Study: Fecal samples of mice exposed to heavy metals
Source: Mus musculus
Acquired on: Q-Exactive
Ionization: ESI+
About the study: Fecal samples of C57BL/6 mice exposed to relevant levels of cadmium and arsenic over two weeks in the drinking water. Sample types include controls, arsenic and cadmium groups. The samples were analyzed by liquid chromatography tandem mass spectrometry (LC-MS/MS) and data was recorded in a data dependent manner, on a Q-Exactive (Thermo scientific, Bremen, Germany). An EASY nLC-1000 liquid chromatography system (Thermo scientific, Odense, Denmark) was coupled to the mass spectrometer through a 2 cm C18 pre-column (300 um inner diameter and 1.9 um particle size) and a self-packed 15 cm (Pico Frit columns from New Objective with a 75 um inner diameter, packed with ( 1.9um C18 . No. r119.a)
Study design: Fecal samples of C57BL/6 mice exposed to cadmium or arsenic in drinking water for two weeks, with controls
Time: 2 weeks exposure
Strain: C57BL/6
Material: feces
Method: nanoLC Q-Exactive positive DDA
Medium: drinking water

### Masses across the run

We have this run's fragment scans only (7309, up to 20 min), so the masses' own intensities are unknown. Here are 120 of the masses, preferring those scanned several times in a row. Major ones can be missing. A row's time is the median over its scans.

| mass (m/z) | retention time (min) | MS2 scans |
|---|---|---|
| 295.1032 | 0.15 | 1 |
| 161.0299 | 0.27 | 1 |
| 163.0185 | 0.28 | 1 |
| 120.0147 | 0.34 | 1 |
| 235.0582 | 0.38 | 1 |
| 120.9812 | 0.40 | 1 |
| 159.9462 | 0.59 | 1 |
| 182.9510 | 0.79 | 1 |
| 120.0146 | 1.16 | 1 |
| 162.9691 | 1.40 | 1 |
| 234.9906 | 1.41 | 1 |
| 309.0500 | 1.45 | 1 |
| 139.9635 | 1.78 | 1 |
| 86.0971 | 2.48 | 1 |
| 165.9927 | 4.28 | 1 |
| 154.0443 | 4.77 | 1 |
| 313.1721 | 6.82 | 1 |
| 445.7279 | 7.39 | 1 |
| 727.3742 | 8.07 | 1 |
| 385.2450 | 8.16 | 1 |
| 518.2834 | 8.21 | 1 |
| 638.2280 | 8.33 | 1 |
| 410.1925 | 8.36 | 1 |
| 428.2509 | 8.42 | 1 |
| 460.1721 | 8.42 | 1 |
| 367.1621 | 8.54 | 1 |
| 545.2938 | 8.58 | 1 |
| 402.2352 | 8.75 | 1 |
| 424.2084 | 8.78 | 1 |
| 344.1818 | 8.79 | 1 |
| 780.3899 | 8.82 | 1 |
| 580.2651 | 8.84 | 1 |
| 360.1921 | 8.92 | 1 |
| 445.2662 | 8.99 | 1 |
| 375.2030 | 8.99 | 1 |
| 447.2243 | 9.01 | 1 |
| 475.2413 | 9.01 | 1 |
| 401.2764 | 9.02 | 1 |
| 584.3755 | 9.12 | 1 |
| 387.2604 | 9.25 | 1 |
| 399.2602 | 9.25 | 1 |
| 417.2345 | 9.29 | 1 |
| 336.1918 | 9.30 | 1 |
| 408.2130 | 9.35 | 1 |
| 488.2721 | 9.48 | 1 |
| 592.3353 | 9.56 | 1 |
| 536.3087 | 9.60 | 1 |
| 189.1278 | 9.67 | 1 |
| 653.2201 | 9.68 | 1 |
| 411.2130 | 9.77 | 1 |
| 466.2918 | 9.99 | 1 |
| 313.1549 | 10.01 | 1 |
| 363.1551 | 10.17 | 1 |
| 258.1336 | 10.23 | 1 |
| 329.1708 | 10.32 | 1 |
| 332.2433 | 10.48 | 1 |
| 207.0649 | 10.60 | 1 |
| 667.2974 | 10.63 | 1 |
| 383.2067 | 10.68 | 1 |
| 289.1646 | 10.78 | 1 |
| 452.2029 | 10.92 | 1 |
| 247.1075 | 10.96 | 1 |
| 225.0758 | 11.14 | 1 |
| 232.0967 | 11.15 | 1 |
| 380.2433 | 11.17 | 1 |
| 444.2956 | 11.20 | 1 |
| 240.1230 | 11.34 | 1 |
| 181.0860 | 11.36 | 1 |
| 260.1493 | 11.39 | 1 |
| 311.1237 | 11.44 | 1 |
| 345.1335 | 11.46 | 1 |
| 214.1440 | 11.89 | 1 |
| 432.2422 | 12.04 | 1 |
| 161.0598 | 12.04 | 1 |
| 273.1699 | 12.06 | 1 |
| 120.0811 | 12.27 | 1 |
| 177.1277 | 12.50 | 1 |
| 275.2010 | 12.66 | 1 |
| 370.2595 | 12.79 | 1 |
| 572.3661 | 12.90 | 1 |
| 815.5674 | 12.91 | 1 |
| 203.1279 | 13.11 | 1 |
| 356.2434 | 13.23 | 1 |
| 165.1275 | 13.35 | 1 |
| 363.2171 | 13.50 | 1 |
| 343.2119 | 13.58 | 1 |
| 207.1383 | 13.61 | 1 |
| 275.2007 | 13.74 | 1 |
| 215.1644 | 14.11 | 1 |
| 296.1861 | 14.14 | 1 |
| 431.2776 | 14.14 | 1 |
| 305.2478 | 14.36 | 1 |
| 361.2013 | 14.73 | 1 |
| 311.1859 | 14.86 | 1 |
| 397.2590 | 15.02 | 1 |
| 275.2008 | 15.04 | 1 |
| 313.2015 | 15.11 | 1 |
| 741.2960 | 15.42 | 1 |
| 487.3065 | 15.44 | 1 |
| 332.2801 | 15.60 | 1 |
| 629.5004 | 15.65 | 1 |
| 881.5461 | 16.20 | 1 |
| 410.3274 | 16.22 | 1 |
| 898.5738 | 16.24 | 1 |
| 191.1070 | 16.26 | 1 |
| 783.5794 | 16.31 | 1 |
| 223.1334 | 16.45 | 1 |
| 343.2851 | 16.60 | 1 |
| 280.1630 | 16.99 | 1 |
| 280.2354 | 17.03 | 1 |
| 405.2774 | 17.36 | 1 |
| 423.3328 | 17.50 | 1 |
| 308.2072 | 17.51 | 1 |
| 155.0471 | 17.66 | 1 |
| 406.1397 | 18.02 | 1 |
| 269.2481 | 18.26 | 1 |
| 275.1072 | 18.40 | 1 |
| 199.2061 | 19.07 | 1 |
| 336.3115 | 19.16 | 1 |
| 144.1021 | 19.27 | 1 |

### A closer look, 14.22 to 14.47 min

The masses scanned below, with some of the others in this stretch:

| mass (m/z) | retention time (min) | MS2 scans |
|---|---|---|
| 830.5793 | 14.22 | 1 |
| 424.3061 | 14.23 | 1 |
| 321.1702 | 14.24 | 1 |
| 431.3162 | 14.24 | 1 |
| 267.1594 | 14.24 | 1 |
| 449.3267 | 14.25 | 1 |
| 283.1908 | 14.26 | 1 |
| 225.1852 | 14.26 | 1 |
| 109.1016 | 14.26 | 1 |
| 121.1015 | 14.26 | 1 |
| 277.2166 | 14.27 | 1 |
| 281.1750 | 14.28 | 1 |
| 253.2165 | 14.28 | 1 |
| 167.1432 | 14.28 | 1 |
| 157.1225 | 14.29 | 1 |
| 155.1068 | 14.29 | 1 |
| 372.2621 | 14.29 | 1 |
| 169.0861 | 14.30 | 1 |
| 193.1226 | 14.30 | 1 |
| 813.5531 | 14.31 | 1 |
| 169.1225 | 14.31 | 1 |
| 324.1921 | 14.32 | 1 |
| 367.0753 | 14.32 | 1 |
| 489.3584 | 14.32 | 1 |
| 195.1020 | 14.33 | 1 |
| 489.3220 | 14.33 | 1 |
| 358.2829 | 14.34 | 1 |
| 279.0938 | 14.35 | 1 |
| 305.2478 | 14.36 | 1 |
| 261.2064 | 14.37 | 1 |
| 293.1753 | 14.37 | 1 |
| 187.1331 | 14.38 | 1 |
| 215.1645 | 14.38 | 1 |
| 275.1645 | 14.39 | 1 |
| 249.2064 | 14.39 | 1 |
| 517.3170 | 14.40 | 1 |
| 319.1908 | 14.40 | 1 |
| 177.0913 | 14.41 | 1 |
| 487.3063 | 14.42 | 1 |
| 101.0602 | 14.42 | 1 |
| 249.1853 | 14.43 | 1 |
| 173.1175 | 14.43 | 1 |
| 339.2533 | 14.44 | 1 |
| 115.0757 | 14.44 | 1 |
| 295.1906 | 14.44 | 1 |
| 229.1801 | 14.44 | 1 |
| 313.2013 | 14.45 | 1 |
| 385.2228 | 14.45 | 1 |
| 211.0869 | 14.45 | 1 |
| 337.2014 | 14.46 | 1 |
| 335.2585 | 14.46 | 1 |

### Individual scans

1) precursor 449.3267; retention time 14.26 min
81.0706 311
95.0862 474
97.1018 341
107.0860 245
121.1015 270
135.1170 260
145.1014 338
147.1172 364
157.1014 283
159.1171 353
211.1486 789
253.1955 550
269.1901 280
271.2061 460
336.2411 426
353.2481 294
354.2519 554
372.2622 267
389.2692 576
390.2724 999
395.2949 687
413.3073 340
Ion formula C27H45O5+; adduct and structure open. (p = 1.00). Likely class: Steroids and steroid derivatives.
Peak formulas, by exact mass:
  81.0706 C6H9+
  95.0862 C7H11+
  97.1018 C7H13+
  107.0860 C8H11+
  121.1015 C9H13+
  135.1170 C10H15+
  145.1014 C11H13+
  147.1172 C11H15+
  157.1014 C12H13+
  159.1171 C12H15+
  211.1486 C16H19+
  271.2061 C19H27O+
  353.2481 C24H33O2+
  389.2692 C24H37O4+ (loss of C3H8O)
  395.2949 C27H39O2+ (loss of 3 H2O)
  413.3073 C27H41O3+ (loss of 2 H2O)
Structure candidates, most likely first:
  CC(CCCC(C)C1C(O)CC2C3C(O)CC4CC(O)CCC4(C)C3CC(O)C21C)C(=O)O as [M+H-H2O]+ (15%)
  7beta,12alpha-Dihydroxy-3-oxo-5beta-cholestan-26-oic acid, CC(CCCC(C)C1CCC2C3C(O)CC4CC(=O)CCC4(C)C3CC(O)C12C)C(=O)O as [M+H]+ (7%)
  none of these (78%)

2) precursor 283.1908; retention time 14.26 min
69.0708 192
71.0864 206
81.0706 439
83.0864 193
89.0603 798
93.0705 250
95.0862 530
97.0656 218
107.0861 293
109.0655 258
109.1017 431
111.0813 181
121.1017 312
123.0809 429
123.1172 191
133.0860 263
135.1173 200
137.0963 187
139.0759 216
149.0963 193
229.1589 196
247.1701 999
Ion C16H27O4+, likely [M+H]+ of C16H26O4; structure open. (p = 0.81).
Peak formulas, by exact mass:
  69.0708 C5H9+
  71.0864 C5H11+
  81.0706 C6H9+
  83.0864 C6H11+
  93.0705 C7H9+
  95.0862 C7H11+
  97.0656 C6H9O+
  107.0861 C8H11+
  109.0655 C7H9O+
  109.1017 C8H13+
  111.0813 C7H11O+
  121.1017 C9H13+
  123.0809 C8H11O+
  123.1172 C9H15+
  135.1173 C10H15+
  137.0963 C9H13O+
  139.0759 C8H11O2+
  149.0963 C10H13O+
  229.1589 C16H21O+ (loss of 3 H2O)
  247.1701 C16H23O2+ (loss of 2 H2O)

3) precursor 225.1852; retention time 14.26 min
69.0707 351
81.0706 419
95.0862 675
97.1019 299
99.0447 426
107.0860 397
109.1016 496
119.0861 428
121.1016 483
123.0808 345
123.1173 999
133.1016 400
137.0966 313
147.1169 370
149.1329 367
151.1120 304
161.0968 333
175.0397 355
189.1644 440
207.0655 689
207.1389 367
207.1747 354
Ion formula C14H25O2+; adduct and structure open. (p = 1.00).
Peak formulas, by exact mass:
  69.0707 C5H9+
  81.0706 C6H9+
  95.0862 C7H11+
  97.1019 C7H13+
  99.0447 C5H7O2+
  107.0860 C8H11+
  109.1016 C8H13+
  119.0861 C9H11+
  121.1016 C9H13+
  123.0808 C8H11O+
  123.1173 C9H15+
  137.0966 C9H13O+ (loss of C5H12O)
  147.1169 C11H15+
  149.1329 C11H17+ (loss of C3H8O2)
  151.1120 C10H15O+ (loss of C4H10O)
  189.1644 C14H21+ (loss of 2 H2O)
  207.1747 C14H23O+ (loss of H2O)

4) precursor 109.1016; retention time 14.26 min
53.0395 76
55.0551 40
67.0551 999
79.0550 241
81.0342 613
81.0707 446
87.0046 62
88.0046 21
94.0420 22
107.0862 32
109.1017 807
Ion formula C8H13+; adduct and structure open. (p = 1.00).
Peak formulas, by exact mass:
  53.0395 C4H5+ (loss of C4H8)
  55.0551 C4H7+ (loss of C4H6)
  67.0551 C5H7+ (loss of C3H6)
  79.0550 C6H7+ (loss of C2H6)
  81.0707 C6H9+ (loss of C2H4)
  109.1017 C8H13+ (precursor)

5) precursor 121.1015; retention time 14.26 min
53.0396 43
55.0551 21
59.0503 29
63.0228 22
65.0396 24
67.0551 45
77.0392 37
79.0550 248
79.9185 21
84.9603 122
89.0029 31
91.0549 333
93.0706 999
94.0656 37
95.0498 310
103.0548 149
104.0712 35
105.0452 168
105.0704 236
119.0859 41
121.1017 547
Ion formula C9H13+; adduct and structure open. (p = 1.00).
Peak formulas, by exact mass:
  53.0396 C4H5+ (loss of C5H8)
  67.0551 C5H7+ (loss of C4H6)
  79.0550 C6H7+ (loss of C3H6)
  91.0549 C7H7+ (loss of C2H6)
  93.0706 C7H9+ (loss of C2H4)
  105.0704 C8H9+ (loss of CH4)
  121.1017 C9H13+ (precursor)
Structure candidates for C9H14O [M+H-H2O]+, most likely first:
  2-methylocta-3,5,7-trien-2-ol, C=CC=CC=CC(C)(C)O (13%)
  nona-3,5,7-trien-2-ol, CC=CC=CC=CC(C)O (9%)
  2,6-dimethylhept-5-en-3-yn-2-ol, CC(C)=CC#CC(C)(C)O (4%)
  none of these (74%)

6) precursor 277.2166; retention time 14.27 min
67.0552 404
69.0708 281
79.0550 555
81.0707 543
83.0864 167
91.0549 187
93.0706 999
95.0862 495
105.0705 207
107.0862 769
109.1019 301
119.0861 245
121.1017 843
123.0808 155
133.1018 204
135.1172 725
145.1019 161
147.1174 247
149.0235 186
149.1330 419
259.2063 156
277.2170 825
Lipid FA 18:3;O (C18H30O3, [M+H-H2O]+), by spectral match.
Peak formulas, by exact mass:
  67.0552 C5H7+
  69.0708 C5H9+
  79.0550 C6H7+
  81.0707 C6H9+
  83.0864 C6H11+
  91.0549 C7H7+
  93.0706 C7H9+
  95.0862 C7H11+
  105.0705 C8H9+
  107.0862 C8H11+
  109.1019 C8H13+
  119.0861 C9H11+
  121.1017 C9H13+
  133.1018 C10H13+
  135.1172 C10H15+
  145.1019 C11H13+
  147.1174 C11H15+
  149.1330 C11H17+
  259.2063 C18H27O+ (loss of H2O)
  277.2170 C18H29O2+ (precursor)

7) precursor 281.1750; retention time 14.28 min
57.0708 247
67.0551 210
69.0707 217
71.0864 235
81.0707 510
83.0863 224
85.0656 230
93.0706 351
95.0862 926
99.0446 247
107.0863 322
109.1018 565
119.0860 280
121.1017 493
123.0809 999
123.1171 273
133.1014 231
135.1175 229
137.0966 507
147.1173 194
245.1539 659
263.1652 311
Ion formula C16H25O4+; adduct and structure open. (p = 1.00).
Peak formulas, by exact mass:
  57.0708 C4H9+
  67.0551 C5H7+
  69.0707 C5H9+
  71.0864 C5H11+
  81.0707 C6H9+
  83.0863 C6H11+
  85.0656 C5H9O+
  93.0706 C7H9+
  95.0862 C7H11+
  99.0446 C5H7O2+
  107.0863 C8H11+
  109.1018 C8H13+
  119.0860 C9H11+
  121.1017 C9H13+
  123.0809 C8H11O+
  123.1171 C9H15+
  133.1014 C10H13+
  135.1175 C10H15+
  137.0966 C9H13O+
  147.1173 C11H15+
  245.1539 C16H21O2+ (loss of 2 H2O)
  263.1652 C16H23O3+ (loss of H2O)

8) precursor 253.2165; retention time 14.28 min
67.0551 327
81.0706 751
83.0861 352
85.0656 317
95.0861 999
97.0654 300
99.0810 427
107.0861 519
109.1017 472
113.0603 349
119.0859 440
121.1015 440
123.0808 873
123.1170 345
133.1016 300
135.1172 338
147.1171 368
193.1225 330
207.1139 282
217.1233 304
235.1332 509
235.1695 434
Ion formula C16H29O2+; adduct and structure open. (p = 1.00).
Peak formulas, by exact mass:
  67.0551 C5H7+
  81.0706 C6H9+
  83.0861 C6H11+
  85.0656 C5H9O+
  95.0861 C7H11+
  97.0654 C6H9O+
  99.0810 C6H11O+
  107.0861 C8H11+
  109.1017 C8H13+
  113.0603 C6H9O2+
  119.0859 C9H11+
  121.1015 C9H13+
  123.0808 C8H11O+
  123.1170 C9H15+
  133.1016 C10H13+
  135.1172 C10H15+

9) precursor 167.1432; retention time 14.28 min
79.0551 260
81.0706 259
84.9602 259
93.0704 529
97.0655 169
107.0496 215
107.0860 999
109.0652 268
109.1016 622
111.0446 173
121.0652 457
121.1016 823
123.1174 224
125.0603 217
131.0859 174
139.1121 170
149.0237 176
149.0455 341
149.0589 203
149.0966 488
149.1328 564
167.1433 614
Ion formula C11H19O+; adduct and structure open. (p = 1.00).
Peak formulas, by exact mass:
  79.0551 C6H7+ (loss of C5H12O)
  81.0706 C6H9+ (loss of C5H10O)
  93.0704 C7H9+ (loss of C4H10O)
  97.0655 C6H9O+ (loss of C5H10)
  107.0860 C8H11+ (loss of C3H8O)
  109.0652 C7H9O+ (loss of C4H10)
  109.1016 C8H13+ (loss of C3H6O)
  121.1016 C9H13+ (loss of C2H6O)
  123.1174 C9H15+ (loss of C2H4O)
  139.1121 C9H15O+ (loss of C2H4)
  149.1328 C11H17+ (loss of H2O)
  167.1433 C11H19O+ (precursor)

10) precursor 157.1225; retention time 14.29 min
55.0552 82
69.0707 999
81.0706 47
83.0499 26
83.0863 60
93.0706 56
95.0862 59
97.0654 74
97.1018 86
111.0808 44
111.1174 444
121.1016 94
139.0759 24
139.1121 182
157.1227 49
Ion C9H17O2+, likely [M+H]+ of C9H16O2; structure open. (p = 1.00).
Peak formulas, by exact mass:
  55.0552 C4H7+
  69.0707 C5H9+ (loss of C4H8O2)
  81.0706 C6H9+ (loss of C3H8O2)
  83.0863 C6H11+ (loss of C3H6O2)
  93.0706 C7H9+
  95.0862 C7H11+ (loss of C2H6O2)
  97.0654 C6H9O+ (loss of C3H8O)
  97.1018 C7H13+ (loss of C2H4O2)
  111.0808 C7H11O+ (loss of C2H6O)
  111.1174 C8H15+ (loss of CH2O2)
  121.1016 C9H13+ (loss of 2 H2O)
  139.1121 C9H15O+ (loss of H2O)
  157.1227 C9H17O2+ (precursor)
Structure candidates for C9H16O2 [M+H]+, most likely first:
  Delta-nonalactone, CCCCC1CCCC(=O)O1 (5%)
  5-butan-2-yl-3-methyloxolan-2-one, CCC(C)C1CC(C)C(=O)O1 (4%)
  3-methyl-6-propyloxan-2-one, CCCC1CCC(C)C(=O)O1 (4%)
  7-ethyl-3-methyloxepan-2-one, CCC1CCCC(C)C(=O)O1 (4%)
  none of these (83%)

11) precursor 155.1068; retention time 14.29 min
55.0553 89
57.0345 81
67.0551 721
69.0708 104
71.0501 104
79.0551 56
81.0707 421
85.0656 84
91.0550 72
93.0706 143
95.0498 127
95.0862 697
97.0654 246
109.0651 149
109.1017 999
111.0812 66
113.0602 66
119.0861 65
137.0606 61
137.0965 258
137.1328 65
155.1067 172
Ion formula C9H15O2+; adduct and structure open. (p = 1.00).
Peak formulas, by exact mass:
  55.0553 C4H7+
  57.0345 C3H5O+ (loss of C6H10O)
  67.0551 C5H7+ (loss of C4H8O2)
  69.0708 C5H9+ (loss of C4H6O2)
  71.0501 C4H7O+ (loss of C5H8O)
  79.0551 C6H7+ (loss of C3H8O2)
  81.0707 C6H9+ (loss of C3H6O2)
  85.0656 C5H9O+ (loss of C4H6O)
  91.0550 C7H7+
  93.0706 C7H9+ (loss of C2H6O2)
  95.0498 C6H7O+ (loss of C3H8O)
  95.0862 C7H11+ (loss of C2H4O2)
  97.0654 C6H9O+ (loss of C3H6O)
  109.0651 C7H9O+ (loss of C2H6O)
  109.1017 C8H13+ (loss of CH2O2)
  111.0812 C7H11O+ (loss of C2H4O)
  113.0602 C6H9O2+ (loss of C3H6)
  119.0861 C9H11+ (loss of 2 H2O)
  137.0965 C9H13O+ (loss of H2O)
  155.1067 C9H15O2+ (precursor)

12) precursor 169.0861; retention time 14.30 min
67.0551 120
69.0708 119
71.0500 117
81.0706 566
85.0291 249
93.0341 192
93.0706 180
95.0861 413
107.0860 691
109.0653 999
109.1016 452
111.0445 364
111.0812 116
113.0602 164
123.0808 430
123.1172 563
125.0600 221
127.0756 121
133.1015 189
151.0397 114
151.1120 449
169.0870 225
Ion formula C9H13O3+; adduct and structure open. (p = 0.99).
Peak formulas, by exact mass:
  67.0551 C5H7+
  69.0708 C5H9+
  71.0500 C4H7O+ (loss of C5H6O2)
  81.0706 C6H9+ (loss of C3H4O3)
  85.0291 C4H5O2+ (loss of C5H8O)
  93.0341 C6H5O+ (loss of C3H8O2)
  93.0706 C7H9+ (loss of C2H4O3)
  95.0861 C7H11+ (loss of C2H2O3)
  107.0860 C8H11+ (loss of CH2O3)
  109.0653 C7H9O+ (loss of C2H4O2)
  111.0445 C6H7O2+ (loss of C3H6O)
  111.0812 C7H11O+ (loss of C2H2O2)
  113.0602 C6H9O2+ (loss of C3H4O)
  123.0808 C8H11O+ (loss of CH2O2)
  125.0600 C7H9O2+ (loss of C2H4O)
  127.0756 C7H11O2+ (loss of C2H2O)
  169.0870 C9H13O3+ (precursor)

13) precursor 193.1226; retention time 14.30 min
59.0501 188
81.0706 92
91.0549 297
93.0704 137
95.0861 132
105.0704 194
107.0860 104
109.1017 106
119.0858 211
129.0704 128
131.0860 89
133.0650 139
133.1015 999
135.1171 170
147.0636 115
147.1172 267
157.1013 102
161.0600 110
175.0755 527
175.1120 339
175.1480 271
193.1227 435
Ion formula C12H17O2+; adduct and structure open. (p = 1.00).
Peak formulas, by exact mass:
  59.0501 C3H7O+
  81.0706 C6H9+
  91.0549 C7H7+
  93.0704 C7H9+
  95.0861 C7H11+ (loss of C5H6O2)
  105.0704 C8H9+ (loss of C4H8O2)
  107.0860 C8H11+ (loss of C4H6O2)
  109.1017 C8H13+ (loss of C4H4O2)
  119.0858 C9H11+ (loss of C3H6O2)
  129.0704 C10H9+
  131.0860 C10H11+ (loss of C2H6O2)
  133.0650 C9H9O+ (loss of C3H8O)
  133.1015 C10H13+ (loss of C2H4O2)
  135.1171 C10H15+ (loss of C2H2O2)
  147.1172 C11H15+ (loss of CH2O2)
  157.1013 C12H13+ (loss of 2 H2O)
  175.1120 C12H15O+ (loss of H2O)
  193.1227 C12H17O2+ (precursor)

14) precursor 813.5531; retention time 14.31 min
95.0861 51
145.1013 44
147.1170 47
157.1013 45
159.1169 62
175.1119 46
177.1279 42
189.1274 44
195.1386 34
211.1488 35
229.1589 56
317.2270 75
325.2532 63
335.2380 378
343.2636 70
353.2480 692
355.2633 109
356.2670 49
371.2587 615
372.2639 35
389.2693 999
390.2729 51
Ion formula C48H77O10+; adduct and structure open. (p = 0.92).
Peak formulas, by exact mass:
  95.0861 C7H11+
  145.1013 C11H13+
  147.1170 C11H15+
  157.1013 C12H13+
  159.1169 C12H15+
  175.1119 C12H15O+
  177.1279 C12H17O+
  189.1274 C13H17O+
  229.1589 C16H21O+
  317.2270 C24H29+
  325.2532 C23H33O+
  335.2380 C24H31O+
  343.2636 C23H35O2+
  353.2480 C24H33O2+
  355.2633 C24H35O2+
  371.2587 C24H35O3+
  389.2693 C24H37O4+

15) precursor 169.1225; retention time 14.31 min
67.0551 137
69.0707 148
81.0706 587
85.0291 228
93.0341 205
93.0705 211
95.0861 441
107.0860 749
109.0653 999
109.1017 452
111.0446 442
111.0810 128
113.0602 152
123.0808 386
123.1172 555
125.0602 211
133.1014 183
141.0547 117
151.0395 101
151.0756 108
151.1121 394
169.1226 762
Ion formula C10H17O2+; adduct and structure open. (p = 1.00).
Peak formulas, by exact mass:
  67.0551 C5H7+
  69.0707 C5H9+
  81.0706 C6H9+ (loss of C4H8O2)
  85.0291 C4H5O2+ (loss of C6H12)
  93.0705 C7H9+ (loss of C3H8O2)
  95.0861 C7H11+ (loss of C3H6O2)
  107.0860 C8H11+ (loss of C2H6O2)
  109.0653 C7H9O+ (loss of C3H8O)
  109.1017 C8H13+ (loss of C2H4O2)
  111.0446 C6H7O2+ (loss of C4H10)
  111.0810 C7H11O+ (loss of C3H6O)
  113.0602 C6H9O2+ (loss of C4H8)
  123.0808 C8H11O+ (loss of C2H6O)
  123.1172 C9H15+ (loss of CH2O2)
  125.0602 C7H9O2+ (loss of C3H8)
  133.1014 C10H13+ (loss of 2 H2O)
  151.1121 C10H15O+ (loss of H2O)
  169.1226 C10H17O2+ (precursor)

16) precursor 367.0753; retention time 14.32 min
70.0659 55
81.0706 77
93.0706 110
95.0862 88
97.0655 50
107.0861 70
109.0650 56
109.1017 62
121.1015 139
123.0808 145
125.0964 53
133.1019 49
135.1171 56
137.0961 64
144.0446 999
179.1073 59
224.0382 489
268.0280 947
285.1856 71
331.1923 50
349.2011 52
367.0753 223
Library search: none. Tentative formulas, best first: C19H15N2O4S+, score 0.46. By mass alone: 135.1171 C10H15+, 121.1015 C9H13+, 109.1017 C8H13+, 107.0861 C8H11+, 97.0655 C6H9O+, 95.0862 C7H11+, 93.0706 C7H9+, 81.0706 C6H9+, 70.0659 C4H8N+.

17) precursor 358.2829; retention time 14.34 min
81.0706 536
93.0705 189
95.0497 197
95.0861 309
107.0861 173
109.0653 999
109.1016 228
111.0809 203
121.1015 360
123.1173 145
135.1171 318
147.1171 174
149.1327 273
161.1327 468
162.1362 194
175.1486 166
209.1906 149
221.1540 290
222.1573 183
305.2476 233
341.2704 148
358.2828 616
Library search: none. Formula: undetermined. By mass alone: 161.1327 C12H17+, 149.1327 C11H17+, 147.1171 C11H15+, 135.1171 C10H15+, 123.1173 C9H15+, 121.1015 C9H13+, 111.0809 C7H11O+, 109.1016 C8H13+, 109.0653 C7H9O+, 107.0861 C8H11+, 95.0861 C7H11+, 95.0497 C6H7O+, 93.0705 C7H9+, 81.0706 C6H9+.

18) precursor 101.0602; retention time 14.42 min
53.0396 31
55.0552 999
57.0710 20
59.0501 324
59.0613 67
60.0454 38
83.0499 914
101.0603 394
Ion formula C5H9O2+; adduct and structure open. (p = 1.00).
Peak formulas, by exact mass:
  55.0552 C4H7+ (loss of CH2O2)
  59.0501 C3H7O+ (loss of C2H2O)
  83.0499 C5H7O+ (loss of H2O)
  101.0603 C5H9O2+ (precursor)

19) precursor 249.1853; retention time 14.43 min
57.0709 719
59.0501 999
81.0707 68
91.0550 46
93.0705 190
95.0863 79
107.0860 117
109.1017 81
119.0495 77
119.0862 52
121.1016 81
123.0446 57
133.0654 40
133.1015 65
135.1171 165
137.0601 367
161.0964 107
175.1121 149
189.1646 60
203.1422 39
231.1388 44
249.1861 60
Ion formula C16H25O2+; adduct and structure open. (p = 0.99).
Peak formulas, by exact mass:
  57.0709 C4H9+
  59.0501 C3H7O+
  81.0707 C6H9+
  91.0550 C7H7+
  93.0705 C7H9+
  95.0863 C7H11+
  107.0860 C8H11+
  109.1017 C8H13+
  119.0495 C8H7O+
  119.0862 C9H11+
  121.1016 C9H13+
  123.0446 C7H7O2+
  133.0654 C9H9O+
  133.1015 C10H13+
  135.1171 C10H15+
  137.0601 C8H9O2+
  161.0964 C11H13O+ (loss of C5H12O)
  175.1121 C12H15O+ (loss of C4H10O)
  189.1646 C14H21+ (loss of C2H4O2)
  249.1861 C16H25O2+ (precursor)

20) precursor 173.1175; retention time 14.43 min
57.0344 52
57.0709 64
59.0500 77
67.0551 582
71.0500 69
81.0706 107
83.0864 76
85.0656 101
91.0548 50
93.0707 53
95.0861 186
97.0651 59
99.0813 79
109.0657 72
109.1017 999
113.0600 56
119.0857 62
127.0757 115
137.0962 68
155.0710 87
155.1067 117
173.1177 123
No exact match. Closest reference: FA 9:2 ([M+H]+ 155.1067), shifted by +18.0106 (+H2O). (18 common, 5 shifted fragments) That gives C9H17O3+. Probably water added: a hydrated form, or a less dehydrated ion of the same compound; the site is not known. The link is tentative.
Peak formulas, by exact mass:
  57.0344 C3H5O+
  57.0709 C4H9+
  59.0500 C3H7O+
  67.0551 C5H7+
  71.0500 C4H7O+
  81.0706 C6H9+ (loss of C3H8O3)
  83.0864 C6H11+ (loss of C3H6O3)
  85.0656 C5H9O+ (loss of C4H8O2)
  91.0548 C7H7+
  93.0707 C7H9+
  95.0861 C7H11+ (loss of C2H6O3)
  97.0651 C6H9O+ (loss of C3H8O2)
  99.0813 C6H11O+ (loss of C3H6O2)
  109.0657 C7H9O+
  109.1017 C8H13+ (loss of CH2O2 + H2O)
  113.0600 C6H9O2+ (loss of C3H8O)
  119.0857 C9H11+ (loss of 3 H2O)
  127.0757 C7H11O2+ (loss of C2H6O)
  137.0962 C9H13O+ (loss of 2 H2O)
  155.1067 C9H15O2+ (loss of H2O)
  173.1177 C9H17O3+ (precursor)

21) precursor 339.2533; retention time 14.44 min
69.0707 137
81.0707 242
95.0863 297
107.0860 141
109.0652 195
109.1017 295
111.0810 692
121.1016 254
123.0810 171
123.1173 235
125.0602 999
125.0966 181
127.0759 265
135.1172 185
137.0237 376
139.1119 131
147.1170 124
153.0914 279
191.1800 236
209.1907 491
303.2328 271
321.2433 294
Ion formula C20H35O4+; adduct and structure open. (p = 1.00).
Peak formulas, by exact mass:
  69.0707 C5H9+
  81.0707 C6H9+
  95.0863 C7H11+
  107.0860 C8H11+
  109.0652 C7H9O+
  109.1017 C8H13+
  111.0810 C7H11O+
  121.1016 C9H13+
  123.0810 C8H11O+
  123.1173 C9H15+
  125.0602 C7H9O2+
  125.0966 C8H13O+
  127.0759 C7H11O2+
  135.1172 C10H15+
  137.0237 C7H5O3+
  139.1119 C9H15O+
  147.1170 C11H15+
  153.0914 C9H13O2+
  191.1800 C14H23+
  209.1907 C14H25O+
  303.2328 C20H31O2+ (loss of 2 H2O)
  321.2433 C20H33O3+ (loss of H2O)

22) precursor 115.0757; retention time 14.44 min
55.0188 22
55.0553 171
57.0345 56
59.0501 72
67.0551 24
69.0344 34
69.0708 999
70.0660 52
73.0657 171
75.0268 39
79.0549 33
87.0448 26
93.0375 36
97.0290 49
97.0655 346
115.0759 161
Ion formula C6H11O2+; adduct and structure open. (p = 1.00).
Peak formulas, by exact mass:
  55.0553 C4H7+ (loss of C2H4O2)
  57.0345 C3H5O+ (loss of C3H6O)
  59.0501 C3H7O+ (loss of C3H4O)
  69.0708 C5H9+ (loss of CH2O2)
  73.0657 C4H9O+ (loss of C2H2O)
  97.0655 C6H9O+ (loss of H2O)
  115.0759 C6H11O2+ (precursor)

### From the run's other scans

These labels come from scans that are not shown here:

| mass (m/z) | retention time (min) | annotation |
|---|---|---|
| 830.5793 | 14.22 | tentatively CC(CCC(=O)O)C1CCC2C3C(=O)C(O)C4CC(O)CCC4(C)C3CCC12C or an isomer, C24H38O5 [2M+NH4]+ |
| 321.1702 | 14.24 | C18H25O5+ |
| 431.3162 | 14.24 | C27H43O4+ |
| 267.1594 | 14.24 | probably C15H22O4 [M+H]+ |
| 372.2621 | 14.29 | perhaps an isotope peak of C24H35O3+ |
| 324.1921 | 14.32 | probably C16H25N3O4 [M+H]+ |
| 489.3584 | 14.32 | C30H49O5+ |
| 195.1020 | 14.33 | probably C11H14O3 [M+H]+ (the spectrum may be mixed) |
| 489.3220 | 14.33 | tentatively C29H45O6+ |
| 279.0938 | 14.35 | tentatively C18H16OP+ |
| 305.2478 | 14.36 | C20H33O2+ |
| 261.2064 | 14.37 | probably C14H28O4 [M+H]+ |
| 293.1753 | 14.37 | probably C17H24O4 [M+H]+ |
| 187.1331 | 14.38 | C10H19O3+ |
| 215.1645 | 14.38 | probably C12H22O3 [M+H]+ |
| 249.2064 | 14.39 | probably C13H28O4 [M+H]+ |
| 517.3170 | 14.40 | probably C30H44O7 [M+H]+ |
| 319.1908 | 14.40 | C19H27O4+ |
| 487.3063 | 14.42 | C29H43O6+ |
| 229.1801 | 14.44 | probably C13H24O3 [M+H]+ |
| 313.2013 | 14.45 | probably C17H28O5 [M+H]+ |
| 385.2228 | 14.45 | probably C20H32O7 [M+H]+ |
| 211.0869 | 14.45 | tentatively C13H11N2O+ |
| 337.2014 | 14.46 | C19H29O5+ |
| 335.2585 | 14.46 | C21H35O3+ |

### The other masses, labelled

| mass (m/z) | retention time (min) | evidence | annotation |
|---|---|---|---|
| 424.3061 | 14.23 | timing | probably [M+NH4]+ of the molecule that gives 830.5793 (C24H38O5) |
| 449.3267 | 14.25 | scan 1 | C27H45O5+ |
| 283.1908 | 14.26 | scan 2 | probably C16H26O4 [M+H]+ |
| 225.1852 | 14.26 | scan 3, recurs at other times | C14H25O2+ (perhaps background, or a peak's tail) |
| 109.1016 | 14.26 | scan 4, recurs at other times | C8H13+ (perhaps background, or a peak's tail) |
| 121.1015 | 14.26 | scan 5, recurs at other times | C9H13+ (perhaps background, or a peak's tail) |
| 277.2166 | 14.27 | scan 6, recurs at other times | putatively FA 18:3;O, C18H30O3 [M+H-H2O]+ (perhaps background, or a peak's tail) |
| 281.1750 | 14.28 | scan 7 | C16H25O4+ |
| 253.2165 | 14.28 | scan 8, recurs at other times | C16H29O2+ (perhaps background, or a peak's tail) |
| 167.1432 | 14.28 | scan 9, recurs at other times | C11H19O+ (perhaps background, or a peak's tail) |
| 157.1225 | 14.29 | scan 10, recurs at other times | probably C9H16O2 [M+H]+ (perhaps background, or a peak's tail) |
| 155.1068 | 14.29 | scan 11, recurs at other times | C9H15O2+ (perhaps background, or a peak's tail) |
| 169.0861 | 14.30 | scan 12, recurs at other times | C9H13O3+ (perhaps background, or a peak's tail) |
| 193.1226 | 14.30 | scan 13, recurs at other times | C12H17O2+ (perhaps background, or a peak's tail) |
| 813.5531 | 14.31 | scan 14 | C48H77O10+ |
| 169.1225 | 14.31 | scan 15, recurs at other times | C10H17O2+ (perhaps background, or a peak's tail) |
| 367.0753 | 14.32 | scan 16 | not assigned |
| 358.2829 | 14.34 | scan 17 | not assigned |
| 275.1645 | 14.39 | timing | probably [M+H-H2O]+ of the molecule that gives 293.1753 (C17H24O4) |
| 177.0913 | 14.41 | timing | probably [M+H-H2O]+ of the molecule that gives 195.1020 (C11H14O3) |
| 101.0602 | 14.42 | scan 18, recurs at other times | C5H9O2+ (perhaps background, or a peak's tail) |
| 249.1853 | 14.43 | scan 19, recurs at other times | C16H25O2+ (perhaps background, or a peak's tail) |
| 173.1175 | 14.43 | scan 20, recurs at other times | C9H17O3+ (perhaps background, or a peak's tail) |
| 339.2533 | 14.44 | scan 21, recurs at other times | C20H35O4+ (perhaps background, or a peak's tail) |
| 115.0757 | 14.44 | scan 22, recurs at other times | C6H11O2+ (perhaps background, or a peak's tail) |
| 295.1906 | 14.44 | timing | probably [M+H-H2O]+ of the molecule that gives 313.2013 (C17H28O5) |

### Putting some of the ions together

- At 14.22 min, 2 masses probably come from one molecule, tentatively CC(CCC(=O)O)C1CCC2C3C(=O)C(O)C4CC(O)CCC4(C)C3CCC12C or an isomer (C24H38O5): 830.5793 [2M+NH4]+ and 424.3061 [M+NH4]+.
- At 14.33 min, 2 masses probably come from one molecule, C11H14O3: 195.1020 [M+H]+ and 177.0913 [M+H-H2O]+.
- At 14.37 min, 2 masses probably come from one molecule, C17H24O4: 293.1753 [M+H]+ and 275.1645 [M+H-H2O]+.
- At 14.45 min, 2 masses probably come from one molecule, C17H28O5: 313.2013 [M+H]+ and 295.1906 [M+H-H2O]+.